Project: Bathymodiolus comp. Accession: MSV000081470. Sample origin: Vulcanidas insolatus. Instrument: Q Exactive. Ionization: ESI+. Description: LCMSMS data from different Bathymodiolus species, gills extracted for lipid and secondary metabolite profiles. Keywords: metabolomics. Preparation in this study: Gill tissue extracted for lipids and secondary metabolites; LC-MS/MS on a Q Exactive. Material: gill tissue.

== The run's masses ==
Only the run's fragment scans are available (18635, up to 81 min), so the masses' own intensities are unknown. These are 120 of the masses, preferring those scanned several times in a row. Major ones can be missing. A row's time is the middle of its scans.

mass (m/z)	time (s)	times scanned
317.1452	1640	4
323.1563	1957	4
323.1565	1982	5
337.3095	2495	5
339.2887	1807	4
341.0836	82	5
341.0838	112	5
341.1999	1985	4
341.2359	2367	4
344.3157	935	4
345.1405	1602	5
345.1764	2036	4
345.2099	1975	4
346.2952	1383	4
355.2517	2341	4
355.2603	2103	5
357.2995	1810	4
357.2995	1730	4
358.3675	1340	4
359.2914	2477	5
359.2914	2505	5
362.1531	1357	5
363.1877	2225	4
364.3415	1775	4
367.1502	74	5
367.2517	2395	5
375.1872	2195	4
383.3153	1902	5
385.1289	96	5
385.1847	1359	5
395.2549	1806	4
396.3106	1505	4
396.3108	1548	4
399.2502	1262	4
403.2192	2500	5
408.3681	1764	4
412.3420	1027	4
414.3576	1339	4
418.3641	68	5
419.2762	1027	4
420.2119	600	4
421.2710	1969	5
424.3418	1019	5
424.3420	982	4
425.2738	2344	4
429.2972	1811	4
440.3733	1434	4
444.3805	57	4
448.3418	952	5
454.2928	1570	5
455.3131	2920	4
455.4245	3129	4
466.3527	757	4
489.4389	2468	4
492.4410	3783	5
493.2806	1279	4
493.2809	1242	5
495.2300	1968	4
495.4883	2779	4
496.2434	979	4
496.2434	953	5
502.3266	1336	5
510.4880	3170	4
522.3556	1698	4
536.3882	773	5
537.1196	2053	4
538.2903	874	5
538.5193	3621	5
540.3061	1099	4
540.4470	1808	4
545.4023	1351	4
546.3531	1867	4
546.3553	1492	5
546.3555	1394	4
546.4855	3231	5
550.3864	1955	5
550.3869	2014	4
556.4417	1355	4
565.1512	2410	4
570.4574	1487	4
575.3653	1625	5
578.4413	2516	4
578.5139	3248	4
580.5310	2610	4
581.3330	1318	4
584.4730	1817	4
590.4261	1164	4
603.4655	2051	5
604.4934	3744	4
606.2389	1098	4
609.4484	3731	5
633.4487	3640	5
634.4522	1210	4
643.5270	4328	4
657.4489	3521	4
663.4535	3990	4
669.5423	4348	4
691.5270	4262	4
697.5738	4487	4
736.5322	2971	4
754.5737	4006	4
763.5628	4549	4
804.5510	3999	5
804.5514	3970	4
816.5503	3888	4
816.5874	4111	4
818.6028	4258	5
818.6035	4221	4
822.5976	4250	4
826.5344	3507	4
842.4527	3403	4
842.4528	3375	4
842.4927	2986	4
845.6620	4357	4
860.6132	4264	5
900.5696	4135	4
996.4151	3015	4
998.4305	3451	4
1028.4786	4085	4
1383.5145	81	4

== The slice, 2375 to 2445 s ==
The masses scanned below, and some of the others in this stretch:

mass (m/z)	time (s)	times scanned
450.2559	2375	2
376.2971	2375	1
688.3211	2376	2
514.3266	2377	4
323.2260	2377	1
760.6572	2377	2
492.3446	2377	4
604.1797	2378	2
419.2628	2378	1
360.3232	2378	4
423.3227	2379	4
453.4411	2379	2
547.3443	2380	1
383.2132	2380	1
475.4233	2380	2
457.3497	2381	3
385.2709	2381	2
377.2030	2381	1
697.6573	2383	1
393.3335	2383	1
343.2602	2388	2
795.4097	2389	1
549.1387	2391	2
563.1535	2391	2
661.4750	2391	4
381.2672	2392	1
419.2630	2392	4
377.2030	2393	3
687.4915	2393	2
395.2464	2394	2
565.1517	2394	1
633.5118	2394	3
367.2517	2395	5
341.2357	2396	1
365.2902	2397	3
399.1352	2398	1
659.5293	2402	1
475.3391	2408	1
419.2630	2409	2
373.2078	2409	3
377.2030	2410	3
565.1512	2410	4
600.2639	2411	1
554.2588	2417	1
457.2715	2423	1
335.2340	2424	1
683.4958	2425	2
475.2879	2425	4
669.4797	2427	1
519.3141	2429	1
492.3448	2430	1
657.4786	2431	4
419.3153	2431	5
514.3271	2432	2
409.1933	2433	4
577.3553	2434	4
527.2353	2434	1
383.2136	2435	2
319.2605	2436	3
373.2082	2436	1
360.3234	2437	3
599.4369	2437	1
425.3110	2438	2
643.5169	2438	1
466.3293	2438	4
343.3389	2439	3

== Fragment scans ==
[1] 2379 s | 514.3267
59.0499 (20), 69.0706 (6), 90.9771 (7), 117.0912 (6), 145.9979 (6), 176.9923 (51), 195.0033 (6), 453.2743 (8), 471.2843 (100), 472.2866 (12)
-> Ion formula C25H50NNaO6P+; adduct and structure open.

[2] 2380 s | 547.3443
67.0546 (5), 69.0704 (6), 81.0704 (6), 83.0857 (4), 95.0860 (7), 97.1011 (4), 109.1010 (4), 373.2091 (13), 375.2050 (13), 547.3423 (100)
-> By mass alone: 109.1010 C8H13+, 97.1011 C7H13+, 95.0860 C7H11+, 83.0857 C6H11+, 81.0704 C6H9+, 69.0704 C5H9+, 67.0546 C5H7+.

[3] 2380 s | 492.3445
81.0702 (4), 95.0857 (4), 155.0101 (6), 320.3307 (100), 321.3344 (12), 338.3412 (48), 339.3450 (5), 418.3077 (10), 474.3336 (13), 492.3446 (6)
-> Ion formula C25H51NO6P+; adduct and structure open.

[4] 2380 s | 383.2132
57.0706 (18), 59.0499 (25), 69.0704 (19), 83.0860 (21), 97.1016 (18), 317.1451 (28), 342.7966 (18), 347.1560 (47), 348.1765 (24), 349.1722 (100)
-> Losses from the precursor: H2O + NH3 to 348.1765. By mass alone: 97.1016 C7H13+, 83.0860 C6H11+, 69.0704 C5H9+, 59.0499 C3H7O+.

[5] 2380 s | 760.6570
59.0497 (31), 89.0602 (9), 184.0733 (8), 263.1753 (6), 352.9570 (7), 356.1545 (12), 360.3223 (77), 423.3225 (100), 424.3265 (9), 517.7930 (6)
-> By mass alone: 89.0602 C4H9O2+, 59.0497 C3H7O+.

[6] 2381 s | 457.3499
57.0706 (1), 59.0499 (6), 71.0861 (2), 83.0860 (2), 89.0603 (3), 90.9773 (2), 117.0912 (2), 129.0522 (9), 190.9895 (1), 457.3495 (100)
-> By mass alone: 117.0912 C6H13O2+, 89.0603 C4H9O2+, 83.0860 C6H11+, 71.0861 C5H11+, 59.0499 C3H7O+, 57.0706 C4H9+.

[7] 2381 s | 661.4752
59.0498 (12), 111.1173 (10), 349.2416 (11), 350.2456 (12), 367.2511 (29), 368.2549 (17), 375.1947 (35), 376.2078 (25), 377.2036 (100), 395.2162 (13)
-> By mass alone: 111.1173 C8H15+, 59.0498 C3H7O+.

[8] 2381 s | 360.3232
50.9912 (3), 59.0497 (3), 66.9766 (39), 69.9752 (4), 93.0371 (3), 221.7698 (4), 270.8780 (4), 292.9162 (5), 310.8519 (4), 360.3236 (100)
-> Ion formula C22H43NNaO+; adduct and structure open. This ion alone may not settle the call.

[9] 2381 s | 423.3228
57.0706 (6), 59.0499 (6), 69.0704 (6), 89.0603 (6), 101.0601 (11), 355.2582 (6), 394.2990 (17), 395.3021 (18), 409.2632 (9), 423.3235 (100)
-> By mass alone: 101.0601 C5H9O2+, 89.0603 C4H9O2+, 69.0704 C5H9+.

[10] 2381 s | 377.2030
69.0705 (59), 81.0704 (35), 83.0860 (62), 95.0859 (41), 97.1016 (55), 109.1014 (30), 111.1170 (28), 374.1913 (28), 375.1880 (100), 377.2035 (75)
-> Formula candidates: C15H29N4O7+, score 0.76; C26H30Cl+, score 0.22. Top candidate: [M+H]+ of C15H28N4O7. Assuming C15H29N4O7+: fragment formulas: 111.1170 C8H15+, 109.1014 C8H13+, 97.1016 C7H13+, 95.0859 C7H11+, 83.0860 C6H11+, 81.0704 C6H9+, 69.0705 C5H9+.

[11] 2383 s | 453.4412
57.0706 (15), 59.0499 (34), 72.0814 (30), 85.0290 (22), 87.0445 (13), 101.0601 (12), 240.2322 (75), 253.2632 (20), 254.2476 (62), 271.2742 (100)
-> Ion C28H57N2O2+, likely [M+H]+ of C28H56N2O2; structure open.

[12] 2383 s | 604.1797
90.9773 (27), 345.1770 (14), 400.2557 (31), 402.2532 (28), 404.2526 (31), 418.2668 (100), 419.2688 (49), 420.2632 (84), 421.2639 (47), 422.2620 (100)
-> Unknown.

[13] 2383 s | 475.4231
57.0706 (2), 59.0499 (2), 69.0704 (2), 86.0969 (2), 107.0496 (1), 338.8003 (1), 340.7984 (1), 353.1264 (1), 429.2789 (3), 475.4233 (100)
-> Appears at about the same time as scan 11, and the two masses fit one molecule, C28H56N2O2, as [M+H]+ there and [M+Na]+ here. That would make the ion C28H56N2NaO2+.
Fragment ions: 57.0706 = C4H9+ | 59.0499 = C3H7O+ | 69.0704 = C5H9+ | 86.0969 = C5H12N+ | 107.0496 = C7H7O+ | 475.4233 = C28H56N2NaO2+ precursor

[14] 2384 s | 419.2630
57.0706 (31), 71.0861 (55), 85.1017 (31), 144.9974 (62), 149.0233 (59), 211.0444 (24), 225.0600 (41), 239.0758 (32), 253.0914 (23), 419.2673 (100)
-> By mass alone: 149.0233 C8H5O3+, 85.1017 C6H13+, 71.0861 C5H11+.

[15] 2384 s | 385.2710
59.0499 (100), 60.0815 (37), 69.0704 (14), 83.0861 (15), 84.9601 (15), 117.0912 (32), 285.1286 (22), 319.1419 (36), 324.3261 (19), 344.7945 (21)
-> By mass alone: 117.0912 C6H13O2+, 83.0861 C6H11+, 69.0704 C5H9+, 60.0815 C3H10N+.

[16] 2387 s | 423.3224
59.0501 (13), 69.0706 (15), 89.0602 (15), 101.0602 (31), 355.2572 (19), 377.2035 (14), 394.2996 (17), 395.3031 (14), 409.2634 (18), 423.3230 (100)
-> By mass alone: 101.0602 C5H9O2+, 89.0602 C4H9O2+, 69.0706 C5H9+.

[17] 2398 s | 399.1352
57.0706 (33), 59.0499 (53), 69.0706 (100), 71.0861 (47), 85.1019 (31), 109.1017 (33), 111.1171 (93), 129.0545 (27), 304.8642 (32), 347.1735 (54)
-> By mass alone: 111.1171 C8H15+, 109.1017 C8H13+, 85.1019 C6H13+, 71.0861 C5H11+, 69.0706 C5H9+, 57.0706 C4H9+.

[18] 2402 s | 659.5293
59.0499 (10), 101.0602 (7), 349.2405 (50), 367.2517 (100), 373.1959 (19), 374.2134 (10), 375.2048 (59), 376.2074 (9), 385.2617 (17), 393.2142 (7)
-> By mass alone: 101.0602 C5H9O2+.

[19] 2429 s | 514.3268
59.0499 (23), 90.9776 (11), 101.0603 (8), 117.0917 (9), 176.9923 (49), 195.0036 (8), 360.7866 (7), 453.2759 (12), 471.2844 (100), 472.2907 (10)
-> Ion formula C25H50NNaO6P+; adduct and structure open.

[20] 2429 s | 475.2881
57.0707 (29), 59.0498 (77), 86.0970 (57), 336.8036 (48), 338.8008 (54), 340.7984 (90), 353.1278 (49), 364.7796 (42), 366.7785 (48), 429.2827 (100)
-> By mass alone: 86.0970 C5H12N+, 59.0498 C3H7O+.

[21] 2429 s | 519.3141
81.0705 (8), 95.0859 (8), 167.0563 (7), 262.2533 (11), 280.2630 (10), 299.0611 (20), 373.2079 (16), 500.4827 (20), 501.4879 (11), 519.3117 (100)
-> Likely siloxane background ion. A better scan would help confirm this. (p = 0.93)

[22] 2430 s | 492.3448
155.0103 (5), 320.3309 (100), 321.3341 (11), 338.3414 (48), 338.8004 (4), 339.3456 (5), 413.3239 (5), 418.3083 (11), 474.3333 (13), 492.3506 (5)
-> Ion formula C25H51NO6P+; adduct and structure open.

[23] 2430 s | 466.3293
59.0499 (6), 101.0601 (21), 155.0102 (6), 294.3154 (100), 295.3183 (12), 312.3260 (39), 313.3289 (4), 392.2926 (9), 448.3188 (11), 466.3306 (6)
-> Ion formula C23H49NO6P+; adduct and structure open.

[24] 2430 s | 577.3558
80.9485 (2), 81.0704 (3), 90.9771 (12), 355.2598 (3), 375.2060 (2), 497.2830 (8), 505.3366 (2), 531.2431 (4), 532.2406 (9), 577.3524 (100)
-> By mass alone: 81.0704 C6H9+.

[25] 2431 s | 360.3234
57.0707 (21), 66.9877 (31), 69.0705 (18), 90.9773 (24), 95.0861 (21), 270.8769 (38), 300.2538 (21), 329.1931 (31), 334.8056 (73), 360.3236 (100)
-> Ion formula C22H43NNaO+; adduct and structure open. This ion alone may not settle the call.

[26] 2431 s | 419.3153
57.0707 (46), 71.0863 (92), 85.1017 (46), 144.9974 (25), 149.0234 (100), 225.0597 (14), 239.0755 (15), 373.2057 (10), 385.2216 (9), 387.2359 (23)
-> [M+H]+ of C26H42O4; a weak lead is Maxacalcitol, C=C1C(=CC=C2CCCC3(C)C2CCC3C(C)OCCC(C)(C)O)CC(O)CC1O or something close to it. (p = 0.52). Class: Benzene and substituted derivatives. A better scan would help confirm this.
Fragment ions: 57.0707 = C4H9+ | 71.0863 = C5H11+ | 85.1017 = C6H13+ | 149.0234 = C8H5O3+
Structure candidates for C26H42O4 [M+H]+, most likely first: Maxacalcitol, C=C1C(=CC=C2CCCC3(C)C2CCC3C(C)OCCC(C)(C)O)CC(O)CC1O: 0.32 | Diisononyl phthalate, CC(C)CCCCCCOC(=O)c1ccccc1C(=O)OCCCCCCC(C)C: 0.07 | bis(4,5-dimethylheptyl) benzene-1,2-dicarboxylate, CCC(C)C(C)CCCOC(=O)c1ccccc1C(=O)OCCCC(C)C(C)CC: 0.04 | Octyl decyl phthalate, CCCCCCCCCCOC(=O)c1ccccc1C(=O)OCCCCCCCC: 0.04 | bis(4,5,5-trimethylhexyl) benzene-1,2-dicarboxylate, CC(CCCOC(=O)c1ccccc1C(=O)OCCCC(C)C(C)(C)C)C(C)(C)C: 0.04 | none of these: 0.49

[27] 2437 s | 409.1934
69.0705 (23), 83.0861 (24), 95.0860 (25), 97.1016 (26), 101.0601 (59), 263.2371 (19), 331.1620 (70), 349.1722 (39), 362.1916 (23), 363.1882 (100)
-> Losses from the precursor: CH2O2 to 363.1882. By mass alone: 101.0601 C5H9O2+, 97.1016 C7H13+, 95.0860 C7H11+, 83.0861 C6H11+, 69.0705 C5H9+.

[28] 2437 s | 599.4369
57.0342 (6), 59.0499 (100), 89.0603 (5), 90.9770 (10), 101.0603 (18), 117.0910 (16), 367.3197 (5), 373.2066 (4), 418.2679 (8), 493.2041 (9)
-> [M+H]+ of C30H62O11; a weak lead is CC(O)COC(C)COC(C)COC(C)COC(C)COCC(C)OCC(C)OCC(C)OCC(C)OCC(C)O or something close to it. (p = 0.52). Class: Organooxygen compounds.
Fragment ions: 57.0342 = C3H5O+ | 59.0499 = C3H7O+ | 89.0603 = C4H9O2+ | 101.0603 = C5H9O2+ | 117.0910 = C6H13O2+

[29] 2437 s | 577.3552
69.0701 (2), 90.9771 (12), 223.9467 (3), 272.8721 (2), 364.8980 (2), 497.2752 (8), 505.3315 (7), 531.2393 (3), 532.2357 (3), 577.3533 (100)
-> By mass alone: 69.0701 C5H9+.

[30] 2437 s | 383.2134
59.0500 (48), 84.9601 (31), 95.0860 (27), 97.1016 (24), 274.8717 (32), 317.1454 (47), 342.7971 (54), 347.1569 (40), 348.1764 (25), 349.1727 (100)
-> Losses from the precursor: H2O + NH3 to 348.1764. By mass alone: 97.1016 C7H13+, 95.0860 C7H11+.

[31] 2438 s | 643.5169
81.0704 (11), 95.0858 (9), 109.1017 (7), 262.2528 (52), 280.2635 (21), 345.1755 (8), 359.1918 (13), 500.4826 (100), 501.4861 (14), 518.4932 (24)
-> [M+H]+ of C36H71N2O5P; a weak lead is CCCCCCCCCC=CCCC=CC(O)C(COP(=O)(O)CCN)NC(=O)CCCCCCCCCCCCCCC or something close to it. (p = 0.52). Class: Sphingolipids.
Fragment ions: 81.0704 = C6H9+ | 95.0858 = C7H11+ | 109.1017 = C8H13+ | 280.2635 = C18H34NO+ | 500.4826 = C34H62NO+ | 518.4932 = C34H64NO2+ loss of C2H8NO3P
Structure candidates for C36H71N2O5P [M+H]+, most likely first: CCCCCCCCCC=CCCC=CC(O)C(COP(=O)(O)CCN)NC(=O)CCCCCCCCCCCCCCC: 0.38 | none of these: 0.62

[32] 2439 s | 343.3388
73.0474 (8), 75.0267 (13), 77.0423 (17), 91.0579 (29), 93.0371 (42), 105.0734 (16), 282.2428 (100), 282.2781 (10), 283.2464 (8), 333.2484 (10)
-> Unknown.

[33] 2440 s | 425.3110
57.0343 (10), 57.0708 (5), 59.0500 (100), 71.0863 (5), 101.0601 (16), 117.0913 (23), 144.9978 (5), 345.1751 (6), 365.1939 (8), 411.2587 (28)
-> [M+H]+ of C21H44O8; probably PPG (7), CC(O)COC(C)COC(C)COC(C)COC(C)COC(C)COC(C)CO or a near isomer. (p = 0.85). Class: Organooxygen compounds.
Fragment ions: 57.0343 = C3H5O+ | 57.0708 = C4H9+ | 59.0500 = C3H7O+ | 71.0863 = C5H11+ | 101.0601 = C5H9O2+ | 117.0913 = C6H13O2+
Structure candidates for C21H44O8 [M+H]+, most likely first: PPG (7), CC(O)COC(C)COC(C)COC(C)COC(C)COC(C)COC(C)CO: 0.33 | CC(O)COCC(C)OCC(C)OCC(C)OCC(C)OCC(C)OCC(C)O: 0.06 | none of these: 0.61

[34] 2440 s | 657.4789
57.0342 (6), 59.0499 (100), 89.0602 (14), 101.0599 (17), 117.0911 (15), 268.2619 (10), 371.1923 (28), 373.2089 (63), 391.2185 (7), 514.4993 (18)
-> Likely PPG (11), CC(O)COC(C)COC(C)COC(C)COC(C)COC(C)COC(C)COC(C)COC(C)COC(C)COC(C)CO (C33H68O12, [M+H]+). (p = 0.85). Class: Organooxygen compounds.
Fragment ions: 57.0342 = C3H5O+ | 59.0499 = C3H7O+ | 89.0602 = C4H9O2+ (*COC(C)CO) | 101.0599 = C5H9O2+ | 117.0911 = C6H13O2+ | 371.1923 = C15H31O10+ | 373.2089 = C15H33O10+
Structure candidates for C33H68O12 [M+H]+, most likely first: PPG (11), CC(O)COC(C)COC(C)COC(C)COC(C)COC(C)COC(C)COC(C)COC(C)COC(C)COC(C)CO: 0.85 | none of these: 0.15

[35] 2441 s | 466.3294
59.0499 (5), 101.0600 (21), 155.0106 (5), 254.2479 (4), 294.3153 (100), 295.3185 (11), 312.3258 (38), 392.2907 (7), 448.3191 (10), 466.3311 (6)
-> Ion formula C23H49NO6P+; adduct and structure open.

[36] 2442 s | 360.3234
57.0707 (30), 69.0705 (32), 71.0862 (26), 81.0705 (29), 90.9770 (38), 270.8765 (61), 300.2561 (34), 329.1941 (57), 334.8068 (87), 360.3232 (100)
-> Ion formula C22H43NNaO+; adduct and structure open. This ion alone may not settle the call.

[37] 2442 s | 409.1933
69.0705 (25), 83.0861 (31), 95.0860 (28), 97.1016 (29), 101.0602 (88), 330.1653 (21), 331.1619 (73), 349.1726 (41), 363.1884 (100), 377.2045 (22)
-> Losses from the precursor: CH2O2 to 363.1884, C2H4O2 to 349.1726. By mass alone: 101.0602 C5H9O2+, 97.1016 C7H13+, 95.0860 C7H11+, 83.0861 C6H11+, 69.0705 C5H9+.

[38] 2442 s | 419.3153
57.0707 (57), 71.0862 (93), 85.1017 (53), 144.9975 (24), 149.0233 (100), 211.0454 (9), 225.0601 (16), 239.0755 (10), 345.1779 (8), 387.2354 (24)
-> By mass alone: 149.0233 C8H5O3+, 85.1017 C6H13+, 71.0862 C5H11+.

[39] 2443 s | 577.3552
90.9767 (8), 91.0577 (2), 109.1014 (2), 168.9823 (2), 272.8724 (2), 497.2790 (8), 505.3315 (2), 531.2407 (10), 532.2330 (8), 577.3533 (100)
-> By mass alone: 109.1014 C8H13+.

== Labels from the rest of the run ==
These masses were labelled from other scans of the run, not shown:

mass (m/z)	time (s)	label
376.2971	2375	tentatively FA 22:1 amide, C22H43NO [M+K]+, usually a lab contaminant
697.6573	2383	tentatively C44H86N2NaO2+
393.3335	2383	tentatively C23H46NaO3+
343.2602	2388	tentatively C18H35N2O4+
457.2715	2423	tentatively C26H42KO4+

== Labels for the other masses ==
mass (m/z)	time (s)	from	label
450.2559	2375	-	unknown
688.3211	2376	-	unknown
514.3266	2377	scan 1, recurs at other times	probably C25H50NNaO6P+ (perhaps background, or a peak's tail)
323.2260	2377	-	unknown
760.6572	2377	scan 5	unknown
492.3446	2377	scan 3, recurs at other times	probably C25H51NO6P+ (perhaps background, or a peak's tail)
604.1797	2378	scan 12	unknown
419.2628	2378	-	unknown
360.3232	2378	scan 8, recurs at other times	probably C22H43NNaO+ (perhaps background, or a peak's tail)
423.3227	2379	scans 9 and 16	unknown
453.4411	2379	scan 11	probably C28H56N2O2 [M+H]+
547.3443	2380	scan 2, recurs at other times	unknown (perhaps background, or a peak's tail)
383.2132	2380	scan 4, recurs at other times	unknown (perhaps background, or a peak's tail)
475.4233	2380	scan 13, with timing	probably [M+Na]+ of the molecule that gives 453.4411 (C28H56N2O2)
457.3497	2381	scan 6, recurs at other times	unknown (perhaps background, or a peak's tail)
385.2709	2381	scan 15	unknown
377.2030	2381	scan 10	unknown
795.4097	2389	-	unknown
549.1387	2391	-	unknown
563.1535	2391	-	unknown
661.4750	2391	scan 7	unknown
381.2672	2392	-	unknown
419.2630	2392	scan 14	unknown
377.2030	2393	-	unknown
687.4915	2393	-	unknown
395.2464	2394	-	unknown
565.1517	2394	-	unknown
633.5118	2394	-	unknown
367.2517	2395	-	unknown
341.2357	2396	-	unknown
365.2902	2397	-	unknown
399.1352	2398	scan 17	unknown
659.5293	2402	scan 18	unknown
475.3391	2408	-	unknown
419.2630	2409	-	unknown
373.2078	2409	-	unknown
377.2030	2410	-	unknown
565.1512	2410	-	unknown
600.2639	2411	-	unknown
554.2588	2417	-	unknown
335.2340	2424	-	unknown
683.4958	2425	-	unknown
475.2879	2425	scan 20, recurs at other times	unknown (perhaps background, or a peak's tail)
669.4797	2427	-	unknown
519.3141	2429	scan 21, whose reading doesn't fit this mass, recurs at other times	unknown (perhaps background, or a peak's tail)
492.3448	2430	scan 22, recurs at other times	probably C25H51NO6P+ (perhaps background, or a peak's tail)
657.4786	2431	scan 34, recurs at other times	likely PPG (11), C33H68O12 [M+H]+, usually a lab contaminant (perhaps background, or a peak's tail)
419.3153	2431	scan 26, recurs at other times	tentatively Maxacalcitol or an isomer, C26H42O4 [M+H]+ (perhaps background, or a peak's tail)
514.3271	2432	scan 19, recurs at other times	probably C25H50NNaO6P+ (perhaps background, or a peak's tail)
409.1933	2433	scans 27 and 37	unknown
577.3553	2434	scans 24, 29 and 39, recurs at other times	unknown (perhaps background, or a peak's tail)
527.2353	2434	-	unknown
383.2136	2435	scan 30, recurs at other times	unknown (perhaps background, or a peak's tail)
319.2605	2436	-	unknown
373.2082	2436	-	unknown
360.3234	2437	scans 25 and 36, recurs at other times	probably C22H43NNaO+ (perhaps background, or a peak's tail)
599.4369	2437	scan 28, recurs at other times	tentatively CC(O)COC(C)COC(C)COC(C)COC(C)COCC(C)OCC(C)OCC(C)OCC(C)OCC(C)O or an isomer, C30H62O11 [M+H]+, usually a lab contaminant (perhaps background, or a peak's tail)
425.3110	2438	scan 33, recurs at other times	likely PPG (7) or an isomer, C21H44O8 [M+H]+, usually a lab contaminant (perhaps background, or a peak's tail)
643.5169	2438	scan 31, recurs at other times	tentatively CCCCCCCCCC=CCCC=CC(O)C(COP(=O)(O)CCN)NC(=O)CCCCCCCCCCCCCCC or an isomer, C36H71N2O5P [M+H]+ (perhaps background, or a peak's tail)
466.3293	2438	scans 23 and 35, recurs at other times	probably C23H49NO6P+ (perhaps background, or a peak's tail)
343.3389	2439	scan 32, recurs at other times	unknown (perhaps background, or a peak's tail)

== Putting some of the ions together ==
- At 2379 s, 2 masses probably come from one molecule, C28H56N2O2: 453.4411 [M+H]+ and 475.4233 [M+Na]+.